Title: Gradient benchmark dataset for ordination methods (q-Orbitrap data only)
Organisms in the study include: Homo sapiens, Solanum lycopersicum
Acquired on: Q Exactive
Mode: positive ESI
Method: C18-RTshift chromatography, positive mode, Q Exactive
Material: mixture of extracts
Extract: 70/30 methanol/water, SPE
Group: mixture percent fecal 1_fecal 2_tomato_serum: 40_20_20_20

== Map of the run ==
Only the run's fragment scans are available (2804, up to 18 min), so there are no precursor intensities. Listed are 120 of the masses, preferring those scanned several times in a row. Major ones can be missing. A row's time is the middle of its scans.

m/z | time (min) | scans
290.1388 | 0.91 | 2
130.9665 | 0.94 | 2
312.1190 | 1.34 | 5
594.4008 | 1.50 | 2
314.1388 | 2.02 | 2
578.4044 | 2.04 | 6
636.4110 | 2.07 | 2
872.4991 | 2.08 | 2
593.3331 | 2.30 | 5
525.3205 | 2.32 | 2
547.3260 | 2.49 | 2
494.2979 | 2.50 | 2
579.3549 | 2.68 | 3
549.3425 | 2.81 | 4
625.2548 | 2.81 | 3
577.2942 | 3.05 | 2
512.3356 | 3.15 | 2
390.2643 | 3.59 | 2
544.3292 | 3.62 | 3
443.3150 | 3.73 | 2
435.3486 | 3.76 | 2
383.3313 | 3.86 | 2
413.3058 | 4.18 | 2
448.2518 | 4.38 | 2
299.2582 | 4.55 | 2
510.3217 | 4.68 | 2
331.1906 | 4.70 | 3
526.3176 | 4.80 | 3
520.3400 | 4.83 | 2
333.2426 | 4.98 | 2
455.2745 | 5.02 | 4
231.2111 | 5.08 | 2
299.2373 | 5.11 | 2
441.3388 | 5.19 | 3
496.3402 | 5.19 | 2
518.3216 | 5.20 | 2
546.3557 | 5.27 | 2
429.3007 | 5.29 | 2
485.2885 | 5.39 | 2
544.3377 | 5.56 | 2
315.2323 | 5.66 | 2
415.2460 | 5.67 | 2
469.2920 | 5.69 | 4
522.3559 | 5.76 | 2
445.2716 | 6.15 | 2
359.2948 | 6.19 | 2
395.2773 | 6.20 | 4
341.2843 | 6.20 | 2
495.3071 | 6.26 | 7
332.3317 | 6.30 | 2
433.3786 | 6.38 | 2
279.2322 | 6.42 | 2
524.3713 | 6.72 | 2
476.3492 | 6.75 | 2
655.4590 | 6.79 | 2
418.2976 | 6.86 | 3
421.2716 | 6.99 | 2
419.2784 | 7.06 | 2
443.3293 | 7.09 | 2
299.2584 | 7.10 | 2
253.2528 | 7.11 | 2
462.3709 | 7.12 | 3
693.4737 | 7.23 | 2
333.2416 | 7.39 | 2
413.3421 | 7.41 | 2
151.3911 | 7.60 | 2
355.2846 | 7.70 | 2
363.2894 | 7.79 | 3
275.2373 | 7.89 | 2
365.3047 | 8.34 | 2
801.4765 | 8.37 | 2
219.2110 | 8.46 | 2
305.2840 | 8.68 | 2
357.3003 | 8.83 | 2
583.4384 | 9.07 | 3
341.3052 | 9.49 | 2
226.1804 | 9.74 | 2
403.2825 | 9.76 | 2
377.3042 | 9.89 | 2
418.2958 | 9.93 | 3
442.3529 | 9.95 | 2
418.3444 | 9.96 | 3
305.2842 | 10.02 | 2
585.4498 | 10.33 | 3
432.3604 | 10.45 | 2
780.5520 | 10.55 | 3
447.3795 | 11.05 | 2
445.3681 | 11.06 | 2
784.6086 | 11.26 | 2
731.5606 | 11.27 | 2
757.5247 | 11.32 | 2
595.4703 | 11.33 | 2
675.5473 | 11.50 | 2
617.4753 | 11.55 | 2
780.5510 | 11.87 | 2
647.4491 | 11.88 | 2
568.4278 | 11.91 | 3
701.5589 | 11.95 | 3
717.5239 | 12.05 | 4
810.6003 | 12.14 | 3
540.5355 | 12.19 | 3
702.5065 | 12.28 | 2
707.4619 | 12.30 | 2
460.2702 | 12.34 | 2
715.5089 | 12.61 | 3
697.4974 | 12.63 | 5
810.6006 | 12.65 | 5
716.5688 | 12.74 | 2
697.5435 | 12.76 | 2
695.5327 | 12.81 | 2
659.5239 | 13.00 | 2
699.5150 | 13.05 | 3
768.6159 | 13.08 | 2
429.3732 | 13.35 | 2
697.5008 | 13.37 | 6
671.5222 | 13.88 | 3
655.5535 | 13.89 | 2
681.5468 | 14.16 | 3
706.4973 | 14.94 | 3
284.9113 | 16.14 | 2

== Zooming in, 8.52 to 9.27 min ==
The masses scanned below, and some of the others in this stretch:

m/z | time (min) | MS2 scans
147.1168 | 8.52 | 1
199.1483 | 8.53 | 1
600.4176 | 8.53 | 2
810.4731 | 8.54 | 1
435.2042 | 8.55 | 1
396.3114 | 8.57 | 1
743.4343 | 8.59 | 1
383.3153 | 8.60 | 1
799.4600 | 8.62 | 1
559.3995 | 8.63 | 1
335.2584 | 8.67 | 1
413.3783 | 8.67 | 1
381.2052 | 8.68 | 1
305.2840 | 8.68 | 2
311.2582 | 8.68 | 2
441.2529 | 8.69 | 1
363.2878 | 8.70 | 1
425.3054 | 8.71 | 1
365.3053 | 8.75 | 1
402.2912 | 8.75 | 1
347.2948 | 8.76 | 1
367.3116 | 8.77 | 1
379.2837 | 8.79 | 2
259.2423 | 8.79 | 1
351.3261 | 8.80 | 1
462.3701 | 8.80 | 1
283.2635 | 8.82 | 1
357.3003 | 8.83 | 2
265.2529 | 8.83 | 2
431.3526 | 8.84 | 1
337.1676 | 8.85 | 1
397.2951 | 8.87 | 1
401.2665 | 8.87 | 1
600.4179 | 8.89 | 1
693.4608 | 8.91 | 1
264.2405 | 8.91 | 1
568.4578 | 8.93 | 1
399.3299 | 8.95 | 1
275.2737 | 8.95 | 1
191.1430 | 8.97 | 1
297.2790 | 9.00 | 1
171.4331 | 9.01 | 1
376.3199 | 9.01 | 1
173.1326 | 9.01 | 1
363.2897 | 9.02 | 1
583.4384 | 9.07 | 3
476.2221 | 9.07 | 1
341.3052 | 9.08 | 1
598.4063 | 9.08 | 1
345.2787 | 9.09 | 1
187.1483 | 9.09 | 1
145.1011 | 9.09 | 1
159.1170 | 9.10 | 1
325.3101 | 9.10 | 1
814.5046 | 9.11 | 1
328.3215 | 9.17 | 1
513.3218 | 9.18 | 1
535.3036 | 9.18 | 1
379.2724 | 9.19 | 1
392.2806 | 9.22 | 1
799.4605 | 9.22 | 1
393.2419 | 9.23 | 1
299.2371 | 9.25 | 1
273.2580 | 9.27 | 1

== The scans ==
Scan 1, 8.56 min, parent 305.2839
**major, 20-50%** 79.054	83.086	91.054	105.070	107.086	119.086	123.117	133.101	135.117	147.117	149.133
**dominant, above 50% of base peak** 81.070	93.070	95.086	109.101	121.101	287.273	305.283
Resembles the [M+H-H2O]+ spectrum of FA 18:2 (m/z 263.2369); the precursor differs by +C3H6. Ion formula C21H37O+. Probably C3H6 more (longer chain); the site is not known.
Assigned peaks:
79.054 = C6H7+
81.070 = C6H9+
83.086 = C6H11+
91.054 = C7H7+
93.070 = C7H9+
95.086 = C7H11+
105.070 = C8H9+
107.086 = C8H11+
109.101 = C8H13+
119.086 = C9H11+
147.117 = C11H15+
149.133 = C11H17+
287.273 = C21H35+ (loss of H2O)
305.283 = C21H37O+ precursor

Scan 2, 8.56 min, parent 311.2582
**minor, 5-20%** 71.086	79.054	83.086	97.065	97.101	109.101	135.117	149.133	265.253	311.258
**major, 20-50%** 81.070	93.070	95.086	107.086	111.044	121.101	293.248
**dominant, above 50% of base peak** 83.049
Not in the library, but it fragments like FA 20:2 offset by +1.9793 = +O -CH2. Formula C19H34O3, [M+H]+. The link is tentative.
Assigned peaks:
79.054 = C6H7+
81.070 = C6H9+
83.049 = C5H7O+
83.086 = C6H11+
93.070 = C7H9+
95.086 = C7H11+
97.065 = C6H9O+
97.101 = C7H13+
107.086 = C8H11+
109.101 = C8H13+
111.044 = C6H7O2+
149.133 = C11H17+
293.248 = C19H33O2+ (loss of H2O)
311.258 = C19H35O3+ precursor

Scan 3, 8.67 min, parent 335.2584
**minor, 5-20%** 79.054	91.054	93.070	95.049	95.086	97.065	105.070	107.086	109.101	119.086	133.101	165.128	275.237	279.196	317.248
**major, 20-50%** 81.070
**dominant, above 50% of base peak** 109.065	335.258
Level 3: related to FA 18:3 methyl ester, with +C2H2O (+42.0106 Da). Likely C21H34O3, observed as [M+H]+. Treat the relationship as a lead only.
Assigned peaks:
79.054 = C6H7+
81.070 = C6H9+
91.054 = C7H7+
93.070 = C7H9+
95.049 = C6H7O+
95.086 = C7H11+
97.065 = C6H9O+
105.070 = C8H9+
107.086 = C8H11+
109.065 = C7H9O+
109.101 = C8H13+
119.086 = C9H11+
165.128 = C11H17O+
335.258 = C21H35O3+ precursor

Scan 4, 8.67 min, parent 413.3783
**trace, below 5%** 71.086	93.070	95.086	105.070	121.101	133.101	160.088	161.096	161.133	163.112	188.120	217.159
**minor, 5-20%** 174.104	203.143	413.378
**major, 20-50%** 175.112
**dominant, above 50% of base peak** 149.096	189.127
The ion is C29H49O+. Confidence 1.00.
Assigned peaks:
149.096 = C10H13O+
174.104 = C12H14O+•
175.112 = C12H15O+
189.127 = C13H17O+
203.143 = C14H19O+
413.378 = C29H49O+ precursor

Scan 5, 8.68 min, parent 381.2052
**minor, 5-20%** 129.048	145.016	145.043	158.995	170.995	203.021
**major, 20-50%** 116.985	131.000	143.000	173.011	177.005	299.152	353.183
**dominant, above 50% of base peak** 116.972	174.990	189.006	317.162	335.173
No confident match or formula.

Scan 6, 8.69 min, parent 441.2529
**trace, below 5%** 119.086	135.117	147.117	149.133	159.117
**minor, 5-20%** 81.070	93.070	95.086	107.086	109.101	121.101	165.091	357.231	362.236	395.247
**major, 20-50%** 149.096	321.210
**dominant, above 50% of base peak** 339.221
Neutral losses: CH2O2 to 395.247. By mass alone: 165.091 C10H13O2+, 149.096 C10H13O+, 109.101 C8H13+, 107.086 C8H11+, 95.086 C7H11+, 93.070 C7H9+, 81.070 C6H9+. Ranked ion formulas (unconfirmed): C21H37N4O4S+, score 0.23; C20H43O6P2+, score 0.23.

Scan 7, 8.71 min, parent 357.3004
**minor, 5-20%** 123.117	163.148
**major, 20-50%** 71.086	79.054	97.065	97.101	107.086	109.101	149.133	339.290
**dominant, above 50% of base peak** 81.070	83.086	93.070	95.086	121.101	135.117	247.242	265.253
Lipid MG 18:1 (C21H40O4, [M+H]+); chains and positions are not fixed. Confidence 0.94.
Assigned peaks:
71.086 = C5H11+
79.054 = C6H7+
81.070 = C6H9+
83.086 = C6H11+
93.070 = C7H9+
95.086 = C7H11+
97.065 = C6H9O+
97.101 = C7H13+
107.086 = C8H11+
109.101 = C8H13+
149.133 = C11H17+
163.148 = C12H19+
247.242 = C18H31+
265.253 = C18H33O+ (loss of C3H8O3)
339.290 = C21H39O3+ (loss of H2O)

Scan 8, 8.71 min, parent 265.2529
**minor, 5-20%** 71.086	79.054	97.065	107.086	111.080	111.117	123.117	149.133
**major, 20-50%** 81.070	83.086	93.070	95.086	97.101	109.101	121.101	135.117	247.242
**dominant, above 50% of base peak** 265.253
The ion is C18H33O+. Confidence 1.00.
Assigned peaks:
71.086 = C5H11+
79.054 = C6H7+
81.070 = C6H9+
83.086 = C6H11+
93.070 = C7H9+
95.086 = C7H11+
97.065 = C6H9O+
97.101 = C7H13+
107.086 = C8H11+
109.101 = C8H13+
111.080 = C7H11O+
111.117 = C8H15+
149.133 = C11H17+
247.242 = C18H31+ (loss of H2O)
265.253 = C18H33O+ precursor

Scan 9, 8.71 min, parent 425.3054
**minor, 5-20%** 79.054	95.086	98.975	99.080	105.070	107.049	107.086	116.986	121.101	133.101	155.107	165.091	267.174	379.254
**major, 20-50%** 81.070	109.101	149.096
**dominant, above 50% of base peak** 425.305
The ion is C28H41O3+. Confidence 1.00. Likely class: Steroids and steroid derivatives.
Assigned peaks:
79.054 = C6H7+
81.070 = C6H9+
95.086 = C7H11+
99.080 = C6H11O+
105.070 = C8H9+
107.049 = C7H7O+
107.086 = C8H11+
109.101 = C8H13+
149.096 = C10H13O+
155.107 = C9H15O2+
165.091 = C10H13O2+
267.174 = C19H23O+
425.305 = C28H41O3+ precursor

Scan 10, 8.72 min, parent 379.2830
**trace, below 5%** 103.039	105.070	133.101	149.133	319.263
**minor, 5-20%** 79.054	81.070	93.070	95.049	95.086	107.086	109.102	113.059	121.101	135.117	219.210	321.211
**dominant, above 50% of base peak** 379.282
By mass alone: 149.133 C11H17+, 113.059 C6H9O2+, 109.102 C8H13+, 107.086 C8H11+, 105.070 C8H9+, 103.039 C4H7O3+, 95.086 C7H11+, 95.049 C6H7O+, 93.070 C7H9+, 81.070 C6H9+, 79.054 C6H7+.

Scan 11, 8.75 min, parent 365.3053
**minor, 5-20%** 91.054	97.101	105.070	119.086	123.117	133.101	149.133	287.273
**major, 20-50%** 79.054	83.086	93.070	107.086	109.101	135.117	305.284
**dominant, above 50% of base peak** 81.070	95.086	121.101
The ion is C23H41O3+. Confidence 1.00.
Assigned peaks:
79.054 = C6H7+
81.070 = C6H9+
83.086 = C6H11+
91.054 = C7H7+
93.070 = C7H9+
95.086 = C7H11+
97.101 = C7H13+
105.070 = C8H9+
107.086 = C8H11+
109.101 = C8H13+
119.086 = C9H11+
149.133 = C11H17+
287.273 = C21H35+ (loss of C2H6O3)
305.284 = C21H37O+ (loss of C2H4O2)

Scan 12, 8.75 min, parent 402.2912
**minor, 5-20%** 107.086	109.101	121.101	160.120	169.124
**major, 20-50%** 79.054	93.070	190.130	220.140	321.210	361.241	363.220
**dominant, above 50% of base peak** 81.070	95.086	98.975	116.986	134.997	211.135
By mass alone: 109.101 C8H13+, 107.086 C8H11+, 95.086 C7H11+, 93.070 C7H9+, 81.070 C6H9+, 79.054 C6H7+.

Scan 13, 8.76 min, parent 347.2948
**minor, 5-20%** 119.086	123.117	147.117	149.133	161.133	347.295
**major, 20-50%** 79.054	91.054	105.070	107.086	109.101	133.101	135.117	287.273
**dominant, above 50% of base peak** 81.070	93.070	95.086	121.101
A weak lead: FA 23:4, C23H38O2, [M+H]+. Confidence 0.69.
Assigned peaks:
79.054 = C6H7+
81.070 = C6H9+
91.054 = C7H7+
93.070 = C7H9+
95.086 = C7H11+
105.070 = C8H9+
107.086 = C8H11+
109.101 = C8H13+
119.086 = C9H11+
147.117 = C11H15+
149.133 = C11H17+
161.133 = C12H17+
287.273 = C21H35+ (loss of C2H4O2)
347.295 = C23H39O2+ precursor

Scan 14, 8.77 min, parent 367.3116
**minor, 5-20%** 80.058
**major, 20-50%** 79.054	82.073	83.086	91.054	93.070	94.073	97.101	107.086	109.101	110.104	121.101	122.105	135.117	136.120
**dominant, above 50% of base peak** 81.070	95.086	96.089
By mass alone: 109.101 C8H13+, 107.086 C8H11+, 97.101 C7H13+, 95.086 C7H11+, 93.070 C7H9+, 91.054 C7H7+, 83.086 C6H11+, 81.070 C6H9+, 79.054 C6H7+. Often a marker: 91.054 (benzyl or tropylium); isomers are possible.

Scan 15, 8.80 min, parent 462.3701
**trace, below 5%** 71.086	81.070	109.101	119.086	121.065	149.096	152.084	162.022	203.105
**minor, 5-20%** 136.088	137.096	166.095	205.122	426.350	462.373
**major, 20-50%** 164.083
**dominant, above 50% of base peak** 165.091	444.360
Neutral losses: H2O to 444.360, 2 H2O to 426.350. Ranked ion formulas (unconfirmed): C27H48N3O3+, score 0.67; C25H53NO4P+, score 0.12. Top candidate: [M+H]+ of C27H47N3O3. Under C27H48N3O3+: fragments: 444.360 C27H46N3O2+, 205.122 C13H17O2+, 165.091 C10H13O2+, 137.096 C9H13O+, 121.065 C8H9O+.

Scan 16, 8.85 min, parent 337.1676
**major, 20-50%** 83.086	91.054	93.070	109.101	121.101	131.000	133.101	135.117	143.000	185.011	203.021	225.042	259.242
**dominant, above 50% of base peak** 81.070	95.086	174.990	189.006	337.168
Probably not a sample metabolite as such: nickel adduct ion, NiC18H31O2+. This scan alone may not settle the call. Confidence 0.93.

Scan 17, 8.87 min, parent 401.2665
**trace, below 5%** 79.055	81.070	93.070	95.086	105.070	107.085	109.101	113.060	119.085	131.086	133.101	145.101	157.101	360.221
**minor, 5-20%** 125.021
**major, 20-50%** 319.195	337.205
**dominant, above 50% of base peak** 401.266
The ion is C23H38NaO4+. Another ion of the same compound would help confirm this.

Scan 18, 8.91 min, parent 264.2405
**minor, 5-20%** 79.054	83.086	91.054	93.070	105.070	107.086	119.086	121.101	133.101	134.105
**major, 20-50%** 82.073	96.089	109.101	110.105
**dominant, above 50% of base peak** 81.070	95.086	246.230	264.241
A weak lead: FA 18:2, C18H32O2, [M+H-H2O]+. What was isolated is the M+1 isotope of that ion. Confidence 0.53.

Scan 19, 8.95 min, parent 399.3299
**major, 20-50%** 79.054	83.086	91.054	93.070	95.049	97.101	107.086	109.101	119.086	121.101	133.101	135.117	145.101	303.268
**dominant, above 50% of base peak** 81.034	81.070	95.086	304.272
Ion C23H44NO4+, likely [M+NH4]+ of C23H40O4; structure open. What was isolated is the M+1 isotope of that ion. Confidence 0.87.

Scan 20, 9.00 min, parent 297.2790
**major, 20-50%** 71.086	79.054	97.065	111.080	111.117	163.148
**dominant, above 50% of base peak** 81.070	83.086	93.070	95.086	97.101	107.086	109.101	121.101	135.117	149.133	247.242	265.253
A weak lead: FA 18:1 methyl ester, C19H36O2, [M+H]+. Confidence 0.63.
Assigned peaks:
71.086 = C5H11+
79.054 = C6H7+
81.070 = C6H9+
83.086 = C6H11+
93.070 = C7H9+
95.086 = C7H11+
97.065 = C6H9O+
97.101 = C7H13+
107.086 = C8H11+
109.101 = C8H13+
111.080 = C7H11O+
111.117 = C8H15+
149.133 = C11H17+
163.148 = C12H19+
247.242 = C18H31+
265.253 = C18H33O+ (loss of CH4O)

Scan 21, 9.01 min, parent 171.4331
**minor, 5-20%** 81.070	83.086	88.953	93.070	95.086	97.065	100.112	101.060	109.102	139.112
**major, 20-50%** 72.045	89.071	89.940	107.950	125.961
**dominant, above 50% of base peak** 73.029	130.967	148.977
No annotation.

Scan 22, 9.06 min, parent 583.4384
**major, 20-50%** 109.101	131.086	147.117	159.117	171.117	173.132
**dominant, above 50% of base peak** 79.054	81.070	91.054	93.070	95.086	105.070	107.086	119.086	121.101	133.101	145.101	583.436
By mass alone: 173.132 C13H17+, 171.117 C13H15+, 159.117 C12H15+, 147.117 C11H15+, 145.101 C11H13+, 131.086 C10H11+, 119.086 C9H11+, 109.101 C8H13+, 107.086 C8H11+, 105.070 C8H9+, 95.086 C7H11+, 93.070 C7H9+, 91.054 C7H7+, 81.070 C6H9+, 79.054 C6H7+. Often a marker: 91.054 (benzyl or tropylium); isomers are possible.

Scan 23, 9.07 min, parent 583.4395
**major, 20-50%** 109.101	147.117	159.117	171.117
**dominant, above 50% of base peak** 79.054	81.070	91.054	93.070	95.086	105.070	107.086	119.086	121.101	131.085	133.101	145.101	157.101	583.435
By mass alone: 171.117 C13H15+, 159.117 C12H15+, 157.101 C12H13+, 147.117 C11H15+, 145.101 C11H13+, 131.085 C10H11+, 119.086 C9H11+, 109.101 C8H13+, 107.086 C8H11+, 105.070 C8H9+, 95.086 C7H11+, 93.070 C7H9+, 91.054 C7H7+, 81.070 C6H9+, 79.054 C6H7+. Often a marker: 91.054 (benzyl or tropylium); isomers are possible. Ranked ion formulas (unconfirmed): C34H63O5S+, score 0.39.

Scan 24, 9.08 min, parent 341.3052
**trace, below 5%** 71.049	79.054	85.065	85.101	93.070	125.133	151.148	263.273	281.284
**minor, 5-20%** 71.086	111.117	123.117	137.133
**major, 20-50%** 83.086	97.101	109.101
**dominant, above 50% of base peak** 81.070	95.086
Probably MG 18:0, C21H42O4, as [M+H-H2O]+. Confidence 0.88.
Assigned peaks:
71.086 = C5H11+
79.054 = C6H7+
81.070 = C6H9+
83.086 = C6H11+
85.101 = C6H13+
95.086 = C7H11+
97.101 = C7H13+
109.101 = C8H13+
111.117 = C8H15+
137.133 = C10H17+

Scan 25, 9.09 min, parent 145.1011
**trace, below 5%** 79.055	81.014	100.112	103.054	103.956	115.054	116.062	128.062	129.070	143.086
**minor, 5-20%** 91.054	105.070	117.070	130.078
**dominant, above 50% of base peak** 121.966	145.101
The ion is C11H13+. Confidence 1.00.
Assigned peaks:
91.054 = C7H7+ (loss of C4H6)
105.070 = C8H9+ (loss of C3H4)
117.070 = C9H9+ (loss of C2H4)
130.078 = C10H10+•
145.101 = C11H13+ precursor

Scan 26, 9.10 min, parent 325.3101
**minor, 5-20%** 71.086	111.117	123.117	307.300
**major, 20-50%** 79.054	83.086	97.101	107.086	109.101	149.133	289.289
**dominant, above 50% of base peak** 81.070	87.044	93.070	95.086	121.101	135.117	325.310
A weak lead: FA 21:1, C21H40O2, [M+H]+. Confidence 0.68.
Assigned peaks:
71.086 = C5H11+
79.054 = C6H7+
81.070 = C6H9+
83.086 = C6H11+
87.044 = C4H7O2+
93.070 = C7H9+
95.086 = C7H11+
97.101 = C7H13+
107.086 = C8H11+
109.101 = C8H13+
111.117 = C8H15+
149.133 = C11H17+
289.289 = C21H37+ (loss of 2 H2O)
307.300 = C21H39O+ (loss of H2O)
325.310 = C21H41O2+ precursor

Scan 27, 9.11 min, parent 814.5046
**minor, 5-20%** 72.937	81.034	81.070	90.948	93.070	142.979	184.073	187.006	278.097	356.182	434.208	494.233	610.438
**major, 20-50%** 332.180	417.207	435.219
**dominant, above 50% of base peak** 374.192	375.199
By mass alone: 93.070 C7H9+, 81.070 C6H9+, 81.034 C5H5O+.

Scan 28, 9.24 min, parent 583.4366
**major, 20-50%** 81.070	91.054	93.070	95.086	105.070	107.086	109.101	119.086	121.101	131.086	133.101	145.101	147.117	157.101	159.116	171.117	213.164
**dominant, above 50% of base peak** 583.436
Formula only (level 4): ion C37H59O5+; adduct uncertain.
Assigned peaks:
81.070 = C6H9+
91.054 = C7H7+
93.070 = C7H9+
95.086 = C7H11+
105.070 = C8H9+
107.086 = C8H11+
109.101 = C8H13+
119.086 = C9H11+
131.086 = C10H11+
145.101 = C11H13+
147.117 = C11H15+
157.101 = C12H13+
159.116 = C12H15+
171.117 = C13H15+
213.164 = C16H21+
583.436 = C37H59O5+ precursor

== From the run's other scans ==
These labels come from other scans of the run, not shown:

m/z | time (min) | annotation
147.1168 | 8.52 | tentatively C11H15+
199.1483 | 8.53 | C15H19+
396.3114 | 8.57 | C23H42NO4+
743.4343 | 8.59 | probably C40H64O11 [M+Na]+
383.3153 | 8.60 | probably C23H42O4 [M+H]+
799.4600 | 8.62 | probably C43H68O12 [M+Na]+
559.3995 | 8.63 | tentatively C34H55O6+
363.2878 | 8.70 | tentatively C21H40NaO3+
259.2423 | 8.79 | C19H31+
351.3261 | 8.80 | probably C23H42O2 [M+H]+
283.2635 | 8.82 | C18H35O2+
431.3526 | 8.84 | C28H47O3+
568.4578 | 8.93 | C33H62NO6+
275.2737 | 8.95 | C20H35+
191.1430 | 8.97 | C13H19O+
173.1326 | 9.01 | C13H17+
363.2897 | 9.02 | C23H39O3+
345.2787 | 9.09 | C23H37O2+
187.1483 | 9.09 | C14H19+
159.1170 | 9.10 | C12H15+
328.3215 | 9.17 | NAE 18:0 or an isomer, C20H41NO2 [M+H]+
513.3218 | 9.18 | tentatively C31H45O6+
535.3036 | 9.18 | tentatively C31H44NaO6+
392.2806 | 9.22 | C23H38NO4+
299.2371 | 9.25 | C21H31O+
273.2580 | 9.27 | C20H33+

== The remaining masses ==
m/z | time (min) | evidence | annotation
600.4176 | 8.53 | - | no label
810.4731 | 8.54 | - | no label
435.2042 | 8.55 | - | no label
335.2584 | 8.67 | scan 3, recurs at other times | probably C21H34O3 [M+H]+ (perhaps background, or a peak's tail)
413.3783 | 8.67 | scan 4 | C29H49O+
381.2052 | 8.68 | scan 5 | no label
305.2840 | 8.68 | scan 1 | C21H37O+
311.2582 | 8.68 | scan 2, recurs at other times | probably C19H34O3 [M+H]+ (perhaps background, or a peak's tail)
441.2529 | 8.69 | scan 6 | no label
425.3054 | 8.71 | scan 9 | C28H41O3+
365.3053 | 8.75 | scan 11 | C23H41O3+
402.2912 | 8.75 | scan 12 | no label
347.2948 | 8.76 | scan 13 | tentatively FA 23:4, C23H38O2 [M+H]+
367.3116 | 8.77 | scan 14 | no label
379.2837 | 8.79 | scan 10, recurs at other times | no label (perhaps background, or a peak's tail)
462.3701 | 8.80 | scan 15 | no label
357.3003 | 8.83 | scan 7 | MG 18:1, C21H40O4 [M+H]+
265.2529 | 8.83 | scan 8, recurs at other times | C18H33O+ (perhaps background, or a peak's tail)
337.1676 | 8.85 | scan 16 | probably a nickel adduct ion
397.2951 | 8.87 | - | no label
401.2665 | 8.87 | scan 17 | probably C23H38NaO4+
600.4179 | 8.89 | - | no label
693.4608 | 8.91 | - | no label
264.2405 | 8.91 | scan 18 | perhaps an isotope peak of C18H31O+
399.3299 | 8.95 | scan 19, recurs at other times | perhaps an isotope peak of C23H44NO4+ (perhaps background, or a peak's tail)
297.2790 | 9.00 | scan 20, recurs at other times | tentatively FA 18:1 methyl ester, C19H36O2 [M+H]+ (perhaps background, or a peak's tail)
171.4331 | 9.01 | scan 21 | no label
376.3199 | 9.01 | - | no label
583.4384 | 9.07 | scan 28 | C37H59O5+
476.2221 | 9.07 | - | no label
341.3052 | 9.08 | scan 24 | likely MG 18:0, C21H42O4 [M+H-H2O]+
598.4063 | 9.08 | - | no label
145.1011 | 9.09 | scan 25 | C11H13+
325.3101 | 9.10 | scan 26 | tentatively FA 21:1, C21H40O2 [M+H]+
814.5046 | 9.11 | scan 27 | no label
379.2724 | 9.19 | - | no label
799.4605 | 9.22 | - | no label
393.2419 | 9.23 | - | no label